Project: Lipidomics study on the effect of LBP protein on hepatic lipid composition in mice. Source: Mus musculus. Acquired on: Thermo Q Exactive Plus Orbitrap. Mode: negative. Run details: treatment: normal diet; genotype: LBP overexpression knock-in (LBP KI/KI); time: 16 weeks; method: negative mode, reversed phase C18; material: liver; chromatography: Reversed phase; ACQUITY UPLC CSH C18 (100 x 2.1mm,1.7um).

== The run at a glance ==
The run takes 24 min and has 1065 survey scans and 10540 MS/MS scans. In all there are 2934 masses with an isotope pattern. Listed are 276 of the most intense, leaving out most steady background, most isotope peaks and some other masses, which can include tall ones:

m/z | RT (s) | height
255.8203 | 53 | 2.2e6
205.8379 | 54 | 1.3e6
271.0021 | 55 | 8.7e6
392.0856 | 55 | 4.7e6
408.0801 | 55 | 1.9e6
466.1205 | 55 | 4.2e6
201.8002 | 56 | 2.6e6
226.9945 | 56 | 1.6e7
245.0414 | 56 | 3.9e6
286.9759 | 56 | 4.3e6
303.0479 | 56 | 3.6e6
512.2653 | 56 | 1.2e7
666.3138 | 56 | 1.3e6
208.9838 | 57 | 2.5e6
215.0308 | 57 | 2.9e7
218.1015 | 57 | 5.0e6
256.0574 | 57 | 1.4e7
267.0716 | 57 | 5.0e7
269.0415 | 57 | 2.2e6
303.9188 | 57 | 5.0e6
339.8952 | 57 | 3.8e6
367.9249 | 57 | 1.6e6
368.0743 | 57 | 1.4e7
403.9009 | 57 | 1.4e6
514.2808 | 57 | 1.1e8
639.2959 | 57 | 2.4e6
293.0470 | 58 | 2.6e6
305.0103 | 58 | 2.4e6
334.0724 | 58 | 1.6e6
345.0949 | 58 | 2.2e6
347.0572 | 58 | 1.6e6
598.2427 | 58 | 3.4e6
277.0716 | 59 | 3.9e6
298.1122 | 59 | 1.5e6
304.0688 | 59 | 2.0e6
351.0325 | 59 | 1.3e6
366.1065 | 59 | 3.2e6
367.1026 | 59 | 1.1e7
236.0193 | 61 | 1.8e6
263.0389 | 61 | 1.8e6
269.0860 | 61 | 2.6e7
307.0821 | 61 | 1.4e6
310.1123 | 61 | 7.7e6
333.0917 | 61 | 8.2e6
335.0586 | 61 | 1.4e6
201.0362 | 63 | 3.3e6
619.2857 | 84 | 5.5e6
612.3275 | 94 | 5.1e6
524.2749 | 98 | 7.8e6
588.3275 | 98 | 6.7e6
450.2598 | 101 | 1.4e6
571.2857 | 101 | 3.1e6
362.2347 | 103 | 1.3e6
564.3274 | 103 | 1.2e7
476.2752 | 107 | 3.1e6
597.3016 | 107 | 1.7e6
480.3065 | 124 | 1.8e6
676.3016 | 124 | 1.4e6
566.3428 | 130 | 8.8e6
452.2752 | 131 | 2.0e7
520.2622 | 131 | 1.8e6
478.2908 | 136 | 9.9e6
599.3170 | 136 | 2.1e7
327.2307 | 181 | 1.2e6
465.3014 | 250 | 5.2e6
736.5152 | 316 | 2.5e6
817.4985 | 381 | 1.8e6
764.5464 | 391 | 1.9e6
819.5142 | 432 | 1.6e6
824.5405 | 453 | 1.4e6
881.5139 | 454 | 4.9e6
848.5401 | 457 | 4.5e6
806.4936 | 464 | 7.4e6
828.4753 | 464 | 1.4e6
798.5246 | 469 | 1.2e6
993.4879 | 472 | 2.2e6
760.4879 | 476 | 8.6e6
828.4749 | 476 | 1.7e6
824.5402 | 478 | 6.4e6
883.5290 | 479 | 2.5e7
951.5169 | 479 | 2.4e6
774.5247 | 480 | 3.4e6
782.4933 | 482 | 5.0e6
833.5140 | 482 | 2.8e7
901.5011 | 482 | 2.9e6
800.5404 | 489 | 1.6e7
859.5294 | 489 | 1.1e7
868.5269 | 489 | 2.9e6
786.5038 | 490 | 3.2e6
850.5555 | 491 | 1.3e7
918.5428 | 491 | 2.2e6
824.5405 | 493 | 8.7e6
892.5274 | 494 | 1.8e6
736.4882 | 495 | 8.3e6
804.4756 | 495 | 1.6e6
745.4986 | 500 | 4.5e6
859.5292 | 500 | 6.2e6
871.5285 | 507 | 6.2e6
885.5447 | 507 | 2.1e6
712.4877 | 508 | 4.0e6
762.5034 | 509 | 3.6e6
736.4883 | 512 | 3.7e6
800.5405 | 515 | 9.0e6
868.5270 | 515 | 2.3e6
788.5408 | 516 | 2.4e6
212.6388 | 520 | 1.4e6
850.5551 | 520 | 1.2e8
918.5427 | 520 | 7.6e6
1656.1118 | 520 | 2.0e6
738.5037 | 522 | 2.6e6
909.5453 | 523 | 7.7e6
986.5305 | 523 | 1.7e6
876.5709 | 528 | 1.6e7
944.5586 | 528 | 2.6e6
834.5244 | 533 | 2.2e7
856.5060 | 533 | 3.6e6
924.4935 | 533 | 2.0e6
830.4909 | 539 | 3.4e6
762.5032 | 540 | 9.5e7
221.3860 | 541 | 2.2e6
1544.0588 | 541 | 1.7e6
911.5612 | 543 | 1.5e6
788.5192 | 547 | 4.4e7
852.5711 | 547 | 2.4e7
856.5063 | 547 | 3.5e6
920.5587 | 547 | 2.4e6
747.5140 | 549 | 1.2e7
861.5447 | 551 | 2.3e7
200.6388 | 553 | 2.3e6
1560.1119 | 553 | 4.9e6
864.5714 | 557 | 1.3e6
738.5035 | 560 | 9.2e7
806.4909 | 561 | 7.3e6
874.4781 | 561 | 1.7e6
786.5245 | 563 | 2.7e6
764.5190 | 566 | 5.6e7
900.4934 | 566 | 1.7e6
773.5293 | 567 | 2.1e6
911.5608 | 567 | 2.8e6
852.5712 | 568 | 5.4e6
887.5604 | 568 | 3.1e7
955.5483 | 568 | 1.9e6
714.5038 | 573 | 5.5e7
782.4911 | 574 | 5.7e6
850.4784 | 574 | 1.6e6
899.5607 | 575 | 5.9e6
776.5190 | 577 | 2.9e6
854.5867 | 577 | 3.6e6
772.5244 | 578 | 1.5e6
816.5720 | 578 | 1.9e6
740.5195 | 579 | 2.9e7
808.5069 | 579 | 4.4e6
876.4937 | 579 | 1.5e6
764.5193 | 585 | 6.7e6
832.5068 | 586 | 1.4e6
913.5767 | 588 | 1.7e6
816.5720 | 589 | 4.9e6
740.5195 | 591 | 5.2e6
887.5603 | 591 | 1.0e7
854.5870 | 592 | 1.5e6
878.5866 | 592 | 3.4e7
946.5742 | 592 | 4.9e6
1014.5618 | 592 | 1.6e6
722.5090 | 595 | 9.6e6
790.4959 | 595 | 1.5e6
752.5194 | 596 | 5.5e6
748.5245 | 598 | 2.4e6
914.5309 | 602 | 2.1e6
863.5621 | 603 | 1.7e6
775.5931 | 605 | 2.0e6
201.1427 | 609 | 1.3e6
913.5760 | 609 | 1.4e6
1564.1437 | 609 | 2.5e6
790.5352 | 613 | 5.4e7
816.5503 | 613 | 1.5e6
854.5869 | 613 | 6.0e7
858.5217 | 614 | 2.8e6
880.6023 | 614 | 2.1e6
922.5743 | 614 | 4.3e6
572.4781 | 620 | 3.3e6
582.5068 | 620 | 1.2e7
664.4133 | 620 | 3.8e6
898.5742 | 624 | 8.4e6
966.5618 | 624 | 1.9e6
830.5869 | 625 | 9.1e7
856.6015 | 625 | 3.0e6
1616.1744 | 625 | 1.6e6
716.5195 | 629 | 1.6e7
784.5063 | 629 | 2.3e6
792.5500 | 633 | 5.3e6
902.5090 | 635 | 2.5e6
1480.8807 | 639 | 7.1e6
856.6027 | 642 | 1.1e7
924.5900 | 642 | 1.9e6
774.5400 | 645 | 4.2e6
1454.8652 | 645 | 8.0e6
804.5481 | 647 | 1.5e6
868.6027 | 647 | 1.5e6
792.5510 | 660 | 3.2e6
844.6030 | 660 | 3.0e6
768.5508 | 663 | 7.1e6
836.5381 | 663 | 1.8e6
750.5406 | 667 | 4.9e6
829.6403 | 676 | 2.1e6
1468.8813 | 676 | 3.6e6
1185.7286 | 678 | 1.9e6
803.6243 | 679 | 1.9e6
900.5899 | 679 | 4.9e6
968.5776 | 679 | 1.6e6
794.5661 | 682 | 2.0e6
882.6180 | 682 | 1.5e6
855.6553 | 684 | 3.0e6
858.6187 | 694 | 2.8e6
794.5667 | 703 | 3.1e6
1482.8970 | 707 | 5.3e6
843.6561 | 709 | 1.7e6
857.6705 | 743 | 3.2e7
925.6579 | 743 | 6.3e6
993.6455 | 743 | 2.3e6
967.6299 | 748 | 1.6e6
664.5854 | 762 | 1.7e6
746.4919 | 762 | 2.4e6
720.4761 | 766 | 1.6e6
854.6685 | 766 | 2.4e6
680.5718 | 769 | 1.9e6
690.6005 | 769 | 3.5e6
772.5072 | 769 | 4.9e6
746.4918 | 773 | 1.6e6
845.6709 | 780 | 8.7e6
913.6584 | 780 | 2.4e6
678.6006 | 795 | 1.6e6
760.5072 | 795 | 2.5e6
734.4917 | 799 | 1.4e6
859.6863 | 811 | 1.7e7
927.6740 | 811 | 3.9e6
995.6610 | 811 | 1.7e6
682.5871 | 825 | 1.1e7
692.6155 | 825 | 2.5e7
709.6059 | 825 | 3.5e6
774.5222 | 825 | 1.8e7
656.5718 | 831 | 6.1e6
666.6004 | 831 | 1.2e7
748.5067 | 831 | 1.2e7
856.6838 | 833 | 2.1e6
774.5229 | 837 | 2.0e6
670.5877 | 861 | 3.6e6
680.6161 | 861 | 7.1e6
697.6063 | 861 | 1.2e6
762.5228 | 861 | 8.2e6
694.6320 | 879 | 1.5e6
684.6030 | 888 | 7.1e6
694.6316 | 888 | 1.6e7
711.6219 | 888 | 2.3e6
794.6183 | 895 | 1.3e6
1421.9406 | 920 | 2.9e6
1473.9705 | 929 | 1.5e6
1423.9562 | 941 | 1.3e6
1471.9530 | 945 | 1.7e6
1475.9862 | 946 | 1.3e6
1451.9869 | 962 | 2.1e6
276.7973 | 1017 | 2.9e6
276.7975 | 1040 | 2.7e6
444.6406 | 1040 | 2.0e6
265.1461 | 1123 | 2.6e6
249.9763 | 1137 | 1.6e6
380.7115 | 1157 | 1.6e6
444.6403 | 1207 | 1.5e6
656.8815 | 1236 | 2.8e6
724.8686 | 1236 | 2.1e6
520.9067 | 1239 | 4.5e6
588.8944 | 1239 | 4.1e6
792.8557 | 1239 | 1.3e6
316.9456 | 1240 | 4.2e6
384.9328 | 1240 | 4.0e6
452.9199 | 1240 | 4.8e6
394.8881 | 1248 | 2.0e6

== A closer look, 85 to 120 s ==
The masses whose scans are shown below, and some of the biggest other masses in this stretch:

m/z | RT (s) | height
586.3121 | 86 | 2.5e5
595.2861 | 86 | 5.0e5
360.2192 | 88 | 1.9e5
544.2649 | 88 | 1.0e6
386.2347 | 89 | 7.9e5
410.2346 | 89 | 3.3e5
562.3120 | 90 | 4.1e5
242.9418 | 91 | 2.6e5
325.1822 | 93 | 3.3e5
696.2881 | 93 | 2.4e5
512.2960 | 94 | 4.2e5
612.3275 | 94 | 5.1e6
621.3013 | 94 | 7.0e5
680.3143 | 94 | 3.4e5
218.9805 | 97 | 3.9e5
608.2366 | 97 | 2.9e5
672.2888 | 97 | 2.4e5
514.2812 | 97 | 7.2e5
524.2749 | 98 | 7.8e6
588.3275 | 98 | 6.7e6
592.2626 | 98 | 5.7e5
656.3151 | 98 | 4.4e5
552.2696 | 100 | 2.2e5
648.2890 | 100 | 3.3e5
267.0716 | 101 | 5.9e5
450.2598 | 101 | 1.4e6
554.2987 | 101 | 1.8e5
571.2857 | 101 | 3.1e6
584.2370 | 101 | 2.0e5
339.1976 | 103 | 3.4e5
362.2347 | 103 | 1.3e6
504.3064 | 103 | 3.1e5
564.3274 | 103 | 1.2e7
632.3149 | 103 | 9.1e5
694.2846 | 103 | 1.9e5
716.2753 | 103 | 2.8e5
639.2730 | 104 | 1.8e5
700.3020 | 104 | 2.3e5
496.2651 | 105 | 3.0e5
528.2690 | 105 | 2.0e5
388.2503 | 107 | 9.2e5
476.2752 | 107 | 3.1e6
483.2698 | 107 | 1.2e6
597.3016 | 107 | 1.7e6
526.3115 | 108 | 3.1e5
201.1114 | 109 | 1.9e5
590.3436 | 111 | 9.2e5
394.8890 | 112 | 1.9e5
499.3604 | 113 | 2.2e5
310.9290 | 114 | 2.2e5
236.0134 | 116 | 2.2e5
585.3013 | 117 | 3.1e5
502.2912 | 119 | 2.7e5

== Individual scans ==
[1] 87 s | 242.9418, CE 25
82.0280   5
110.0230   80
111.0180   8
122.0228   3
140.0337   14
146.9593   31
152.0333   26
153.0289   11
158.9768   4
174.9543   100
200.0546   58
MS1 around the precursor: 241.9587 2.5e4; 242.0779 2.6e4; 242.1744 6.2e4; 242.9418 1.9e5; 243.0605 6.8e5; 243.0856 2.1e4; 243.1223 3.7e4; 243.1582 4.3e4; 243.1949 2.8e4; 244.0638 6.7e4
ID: Likely inorganic or metal-containing ion. The spectrum may be mixed.

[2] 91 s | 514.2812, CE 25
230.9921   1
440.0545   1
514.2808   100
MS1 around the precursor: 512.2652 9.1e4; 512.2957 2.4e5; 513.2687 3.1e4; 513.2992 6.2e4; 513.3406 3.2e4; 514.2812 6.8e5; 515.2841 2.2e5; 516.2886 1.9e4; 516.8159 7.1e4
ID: Ion formula probably C26H44NO7S-. This scan alone may not settle the call.

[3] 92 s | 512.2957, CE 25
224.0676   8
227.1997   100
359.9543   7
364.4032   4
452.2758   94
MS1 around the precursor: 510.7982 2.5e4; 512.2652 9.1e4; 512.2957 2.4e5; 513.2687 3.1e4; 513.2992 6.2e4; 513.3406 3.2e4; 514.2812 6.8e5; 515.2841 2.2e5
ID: Lipid: LPC 14:0 (C22H46NO7P, [M+HCOO]-).
Peak formulas, by exact mass: 452.2758 = C21H43NO7P- | 227.1997 = C14H27O2- | 224.0676 = C7H15NO5P-

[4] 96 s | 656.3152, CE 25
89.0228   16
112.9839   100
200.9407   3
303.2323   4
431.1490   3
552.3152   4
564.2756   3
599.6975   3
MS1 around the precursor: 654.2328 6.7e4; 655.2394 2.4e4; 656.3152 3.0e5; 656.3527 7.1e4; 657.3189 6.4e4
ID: Ion formula C30H52NNaO11P-; adduct and structure open. This ion alone may not settle the call.
Peak formulas, by exact mass: 112.9839 = C2H2NaO4- | 89.0228 = C3H5O3-

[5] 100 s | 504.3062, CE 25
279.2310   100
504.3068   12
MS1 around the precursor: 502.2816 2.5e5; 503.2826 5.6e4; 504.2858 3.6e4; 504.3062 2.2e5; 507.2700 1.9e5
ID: Likely formula C25H48NO7P ([M-H]-, ion C25H47NO7P-). Class: Glycerophospholipids.
Ranked candidates for C25H48NO7P [M-H]-: CCCCCC=CCC=CCCCCCCCC(=O)OCC(O)COP(=O)(O)OCCN(C)C (in silico): 0.13 | CCCCCC=CCC=CCCCCCCCC(=O)OC(CO)COP(=O)(O)OCCN(C)C: 0.13 | something else: 0.74
Peak formulas, by exact mass: 504.3068 = C25H47NO7P- (precursor) | 279.2310 = C18H31O2-

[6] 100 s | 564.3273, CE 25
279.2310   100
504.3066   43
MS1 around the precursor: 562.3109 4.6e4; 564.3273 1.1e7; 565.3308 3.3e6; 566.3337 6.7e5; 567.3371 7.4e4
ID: Likely formula C26H50NO7P ([M+HCOO]-, ion C27H51NO9P-). Class: Glycerophospholipids.
Peak formulas, by exact mass: 504.3066 = C25H47NO7P- | 279.2310 = C18H31O2-

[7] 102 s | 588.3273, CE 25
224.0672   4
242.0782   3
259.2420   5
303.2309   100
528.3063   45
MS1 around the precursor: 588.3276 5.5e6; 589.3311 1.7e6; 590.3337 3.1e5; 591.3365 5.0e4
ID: Level 3: LPC 20:4 | C28H50NO7P | [M+HCOO]-. The chain is known only by its carbons and double bonds.
Peak formulas, by exact mass: 528.3063 = C27H47NO7P- | 303.2309 = C20H31O2- | 259.2420 = C19H31-

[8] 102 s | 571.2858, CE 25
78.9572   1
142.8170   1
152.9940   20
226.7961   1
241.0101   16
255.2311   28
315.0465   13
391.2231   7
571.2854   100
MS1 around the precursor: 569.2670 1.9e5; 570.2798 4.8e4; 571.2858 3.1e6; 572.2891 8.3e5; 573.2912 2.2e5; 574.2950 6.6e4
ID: LPI 16:0, C25H49O12P, [M-H]-; lysophosphatidylinositol by its class-specific fragments.
Peak formulas, by exact mass: 571.2854 = C25H48O12P- (precursor) | 391.2231 = C19H36O6P- | 315.0465 = C9H16O10P- | 255.2311 = C16H31O2- | 241.0101 = C6H10O8P- | 152.9940 = C3H6O5P-

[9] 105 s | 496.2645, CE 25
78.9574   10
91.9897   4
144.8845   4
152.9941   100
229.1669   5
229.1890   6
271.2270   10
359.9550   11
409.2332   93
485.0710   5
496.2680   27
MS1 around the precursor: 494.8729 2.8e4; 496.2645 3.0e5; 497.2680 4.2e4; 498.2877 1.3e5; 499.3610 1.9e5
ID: Ion formula C22H43NO9P-; adduct and structure open. Class: Glycerophospholipids.
Peak formulas, by exact mass: 496.2680 = C22H43NO9P- (precursor) | 409.2332 = C19H38O7P- | 152.9941 = C3H6O5P-

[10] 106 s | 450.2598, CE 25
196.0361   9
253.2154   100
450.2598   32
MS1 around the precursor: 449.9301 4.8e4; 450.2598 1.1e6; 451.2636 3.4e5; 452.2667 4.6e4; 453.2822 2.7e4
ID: LPE 16:1, C21H42NO7P, [M-H]-; lysophosphatidylethanolamine by its class-specific fragments.
Peak formulas, by exact mass: 450.2598 = C21H41NO7P- (precursor) | 253.2154 = C16H29O2- | 196.0361 = C5H11NO5P-

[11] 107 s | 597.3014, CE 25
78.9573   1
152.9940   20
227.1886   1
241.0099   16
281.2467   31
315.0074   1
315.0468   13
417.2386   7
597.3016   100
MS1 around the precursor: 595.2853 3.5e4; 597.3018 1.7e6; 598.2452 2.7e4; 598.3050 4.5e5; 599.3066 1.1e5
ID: Fragments are those of a lysophosphatidylinositol. Mass fits LPI 18:1, C27H51O12P, as [M-H]-.
Peak formulas, by exact mass: 597.3016 = C27H50O12P- (precursor) | 417.2386 = C21H38O6P- | 315.0468 = C9H16O10P- | 281.2467 = C18H33O2- | 241.0099 = C6H10O8P- | 152.9940 = C3H6O5P-

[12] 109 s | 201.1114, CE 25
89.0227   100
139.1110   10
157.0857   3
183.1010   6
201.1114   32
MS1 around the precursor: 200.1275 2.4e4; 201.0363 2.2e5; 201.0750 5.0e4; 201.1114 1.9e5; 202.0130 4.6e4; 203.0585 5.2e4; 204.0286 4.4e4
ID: Ion formula probably C10H17O4-. Much of the strong signal is not assigned to this ion. The spectrum may be mixed.

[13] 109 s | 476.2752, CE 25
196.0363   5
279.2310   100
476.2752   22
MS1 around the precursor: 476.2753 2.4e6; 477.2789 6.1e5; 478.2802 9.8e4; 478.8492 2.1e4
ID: Likely formula C23H44NO7P ([M-H]-, ion C23H43NO7P-). Class: Glycerophospholipids.
Peak formulas, by exact mass: 476.2752 = C23H43NO7P- (precursor) | 279.2310 = C18H31O2- | 196.0363 = C5H11NO5P-

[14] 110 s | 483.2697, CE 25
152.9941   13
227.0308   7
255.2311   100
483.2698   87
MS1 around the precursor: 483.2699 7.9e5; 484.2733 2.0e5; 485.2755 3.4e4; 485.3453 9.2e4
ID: Level 3: LPG 16:0 | C22H45O9P | [M-H]-. Branching and the place of the chain on the backbone are not determined.
Peak formulas, by exact mass: 483.2698 = C22H44O9P- (precursor) | 255.2311 = C16H31O2- | 227.0308 = C6H12O7P- | 152.9941 = C3H6O5P-

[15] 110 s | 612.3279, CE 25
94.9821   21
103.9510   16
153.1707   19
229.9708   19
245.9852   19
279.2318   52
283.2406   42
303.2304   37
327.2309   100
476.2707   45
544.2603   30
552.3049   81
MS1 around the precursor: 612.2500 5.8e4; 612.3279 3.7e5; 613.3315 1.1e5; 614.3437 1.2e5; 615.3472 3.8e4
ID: [M+HCOO]- of LPC 22:6, C30H50NO7P (rule-based lipid annotation).
Peak formulas, by exact mass: 552.3049 = C29H47NO7P- | 327.2309 = C22H31O2- | 303.2304 = C20H31O2- | 283.2406 = C21H31- | 279.2318 = C18H31O2-

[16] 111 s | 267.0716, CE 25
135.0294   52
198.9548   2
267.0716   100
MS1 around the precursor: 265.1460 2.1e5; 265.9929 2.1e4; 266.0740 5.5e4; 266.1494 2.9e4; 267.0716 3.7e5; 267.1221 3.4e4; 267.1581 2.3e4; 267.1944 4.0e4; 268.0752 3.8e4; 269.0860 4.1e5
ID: [M-H]- of C10H12N4O5: Inosine, O=c1nc[nH]c2c1ncn2C1OC(CO)C(O)C1O. Class: Purine nucleosides.
Ranked candidates for C10H12N4O5 [M-H]-: Inosine, O=c1nc[nH]c2c1ncn2C1OC(CO)C(O)C1O: 0.91 | something else: 0.09

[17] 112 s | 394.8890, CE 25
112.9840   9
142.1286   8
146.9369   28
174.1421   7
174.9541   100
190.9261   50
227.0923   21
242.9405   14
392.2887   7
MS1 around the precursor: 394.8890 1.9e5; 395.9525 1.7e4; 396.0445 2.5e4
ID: Likely inorganic or metal-containing ion.

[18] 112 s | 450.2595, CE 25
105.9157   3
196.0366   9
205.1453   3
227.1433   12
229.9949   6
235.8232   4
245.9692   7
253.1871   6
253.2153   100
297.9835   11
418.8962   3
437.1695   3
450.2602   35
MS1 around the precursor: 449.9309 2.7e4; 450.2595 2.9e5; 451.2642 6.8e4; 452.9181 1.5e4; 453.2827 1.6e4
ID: Fragments are those of a lysophosphatidylethanolamine. Mass fits LPE 16:1, C21H42NO7P, as [M-H]-. Double-bond position and branching are not determined.
Peak formulas, by exact mass: 450.2602 = C21H41NO7P- (precursor) | 253.2153 = C16H29O2- | 227.1433 = C16H19O- | 196.0366 = C5H11NO5P-

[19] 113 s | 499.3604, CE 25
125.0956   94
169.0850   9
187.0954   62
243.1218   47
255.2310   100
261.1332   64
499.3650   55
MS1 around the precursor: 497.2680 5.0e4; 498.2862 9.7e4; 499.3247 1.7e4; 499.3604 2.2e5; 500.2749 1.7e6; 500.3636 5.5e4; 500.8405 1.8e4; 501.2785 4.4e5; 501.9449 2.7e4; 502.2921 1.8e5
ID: Candidate ion formulas, none certain: C22H52N4O6P- 0.67.

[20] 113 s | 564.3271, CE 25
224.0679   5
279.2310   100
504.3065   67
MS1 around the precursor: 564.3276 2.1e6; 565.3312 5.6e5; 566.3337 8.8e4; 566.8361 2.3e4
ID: Level 3: LPC 18:2 | C26H50NO7P | [M+HCOO]-.
Peak formulas, by exact mass: 504.3065 = C25H47NO7P- | 279.2310 = C18H31O2- | 224.0679 = C7H15NO5P-

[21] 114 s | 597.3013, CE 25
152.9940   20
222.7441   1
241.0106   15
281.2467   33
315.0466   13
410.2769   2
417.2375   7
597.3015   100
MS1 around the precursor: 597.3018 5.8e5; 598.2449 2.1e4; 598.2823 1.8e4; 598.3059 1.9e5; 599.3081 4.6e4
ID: lysophosphatidylinositol; LPI 18:1; C27H51O12P; [M-H]-.
Peak formulas, by exact mass: 597.3015 = C27H50O12P- (precursor) | 417.2375 = C21H38O6P- | 315.0466 = C9H16O10P- | 281.2467 = C18H33O2- | 241.0106 = C6H10O8P- | 152.9940 = C3H6O5P-

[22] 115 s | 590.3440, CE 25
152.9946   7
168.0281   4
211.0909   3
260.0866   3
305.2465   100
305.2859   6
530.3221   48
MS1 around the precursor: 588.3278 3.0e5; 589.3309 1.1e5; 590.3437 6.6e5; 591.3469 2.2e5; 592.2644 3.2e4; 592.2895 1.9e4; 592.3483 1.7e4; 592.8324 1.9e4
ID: Lipid: LPC 20:3 (C28H52NO7P, [M+HCOO]-).
Peak formulas, by exact mass: 530.3221 = C27H49NO7P- | 305.2465 = C20H33O2- | 152.9946 = C3H6O5P-

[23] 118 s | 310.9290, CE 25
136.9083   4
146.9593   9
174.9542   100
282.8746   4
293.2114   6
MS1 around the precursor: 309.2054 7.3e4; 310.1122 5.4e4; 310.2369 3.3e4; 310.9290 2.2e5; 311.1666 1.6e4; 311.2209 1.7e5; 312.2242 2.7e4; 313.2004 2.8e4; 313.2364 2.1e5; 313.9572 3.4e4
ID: Likely inorganic or metal-containing ion.

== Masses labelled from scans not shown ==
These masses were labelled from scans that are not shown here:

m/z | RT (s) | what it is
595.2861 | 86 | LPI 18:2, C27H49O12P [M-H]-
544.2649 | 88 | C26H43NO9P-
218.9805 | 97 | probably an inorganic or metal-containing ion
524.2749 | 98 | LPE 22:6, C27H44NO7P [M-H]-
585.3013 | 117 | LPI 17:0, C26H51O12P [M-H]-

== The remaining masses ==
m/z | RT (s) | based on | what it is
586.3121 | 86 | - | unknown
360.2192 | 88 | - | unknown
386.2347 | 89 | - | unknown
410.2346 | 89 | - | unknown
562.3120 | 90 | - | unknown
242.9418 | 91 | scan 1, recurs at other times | probably an inorganic or metal-containing ion (perhaps background, or a peak's tail)
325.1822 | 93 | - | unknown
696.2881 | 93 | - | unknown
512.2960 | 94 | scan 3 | LPC 14:0, C22H46NO7P [M+HCOO]-
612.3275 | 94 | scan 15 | LPC 22:6, C30H50NO7P [M+HCOO]-
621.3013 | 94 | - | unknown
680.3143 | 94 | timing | probably [M+HCOO+HCOONa]- of the molecule that gives 612.3275 (LPC 22:6)
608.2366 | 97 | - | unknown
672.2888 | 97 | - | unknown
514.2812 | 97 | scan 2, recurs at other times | tentatively C26H44NO7S- (perhaps background, or a peak's tail)
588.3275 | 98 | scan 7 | LPC 20:4, C28H50NO7P [M+HCOO]-
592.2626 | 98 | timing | probably [M-H+HCOONa]- of the molecule that gives 524.2749 (LPE 22:6)
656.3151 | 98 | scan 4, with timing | probably [M+HCOO+HCOONa]- of the molecule that gives 588.3275 (LPC 20:4)
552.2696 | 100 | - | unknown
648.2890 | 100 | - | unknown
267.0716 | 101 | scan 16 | Inosine, C10H12N4O5 [M-H]-
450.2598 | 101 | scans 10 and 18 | LPE 16:1, C21H42NO7P [M-H]-
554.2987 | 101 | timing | probably [M+Cl]- of the molecule that gives 564.3274 (LPC 18:2)
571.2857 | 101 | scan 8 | LPI 16:0, C25H49O12P [M-H]-
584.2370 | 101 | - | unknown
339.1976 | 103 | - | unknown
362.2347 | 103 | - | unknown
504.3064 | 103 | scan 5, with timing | C25H47NO7P-, probably an in-source fragment of the molecule that gives 564.3274 (LPC 18:2)
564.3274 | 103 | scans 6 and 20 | LPC 18:2, C26H50NO7P [M+HCOO]-
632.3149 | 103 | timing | probably [M+HCOO+HCOONa]- of the molecule that gives 564.3274 (LPC 18:2)
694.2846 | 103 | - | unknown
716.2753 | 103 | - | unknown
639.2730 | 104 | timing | probably [M-H+HCOONa]- of the molecule that gives 571.2857 (LPI 16:0)
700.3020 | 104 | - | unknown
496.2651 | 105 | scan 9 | C22H43NO9P-
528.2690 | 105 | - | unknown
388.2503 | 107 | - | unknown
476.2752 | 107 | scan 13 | probably C23H44NO7P [M-H]-
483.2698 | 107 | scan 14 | LPG 16:0, C22H45O9P [M-H]-
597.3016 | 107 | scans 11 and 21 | LPI 18:1, C27H51O12P [M-H]-
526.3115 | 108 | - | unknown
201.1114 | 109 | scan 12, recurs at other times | tentatively C10H17O4- (the spectrum may be mixed) (perhaps background, or a peak's tail)
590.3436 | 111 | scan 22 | LPC 20:3, C28H52NO7P [M+HCOO]-
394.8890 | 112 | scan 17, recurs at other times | probably an inorganic or metal-containing ion (perhaps background, or a peak's tail)
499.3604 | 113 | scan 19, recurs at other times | unknown (perhaps background, or a peak's tail)
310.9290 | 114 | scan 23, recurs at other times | probably an inorganic or metal-containing ion (perhaps background, or a peak's tail)
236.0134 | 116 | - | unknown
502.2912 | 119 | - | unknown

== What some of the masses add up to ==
- At 94 s, 2 masses probably come from one molecule, LPC 22:6 (C30H50NO7P): 612.3275 [M+HCOO]- and 680.3143 [M+HCOO+HCOONa]-.
- At 98 s, 2 masses probably come from one molecule, LPC 20:4 (C28H50NO7P): 588.3275 [M+HCOO]- and 656.3151 [M+HCOO+HCOONa]-.
- At 98 s, 2 masses probably come from one molecule, LPE 22:6 (C27H44NO7P): 524.2749 [M-H]- and 592.2626 [M-H+HCOONa]-.
- At 101 s, 2 masses probably come from one molecule, LPI 16:0 (C25H49O12P): 571.2857 [M-H]- and 639.2730 [M-H+HCOONa]-.
- At 103 s, 4 masses probably come from one molecule, LPC 18:2 (C26H50NO7P): 564.3274 [M+HCOO]-, 554.2987 [M+Cl]-, 632.3149 [M+HCOO+HCOONa]- and 504.3064 fragment.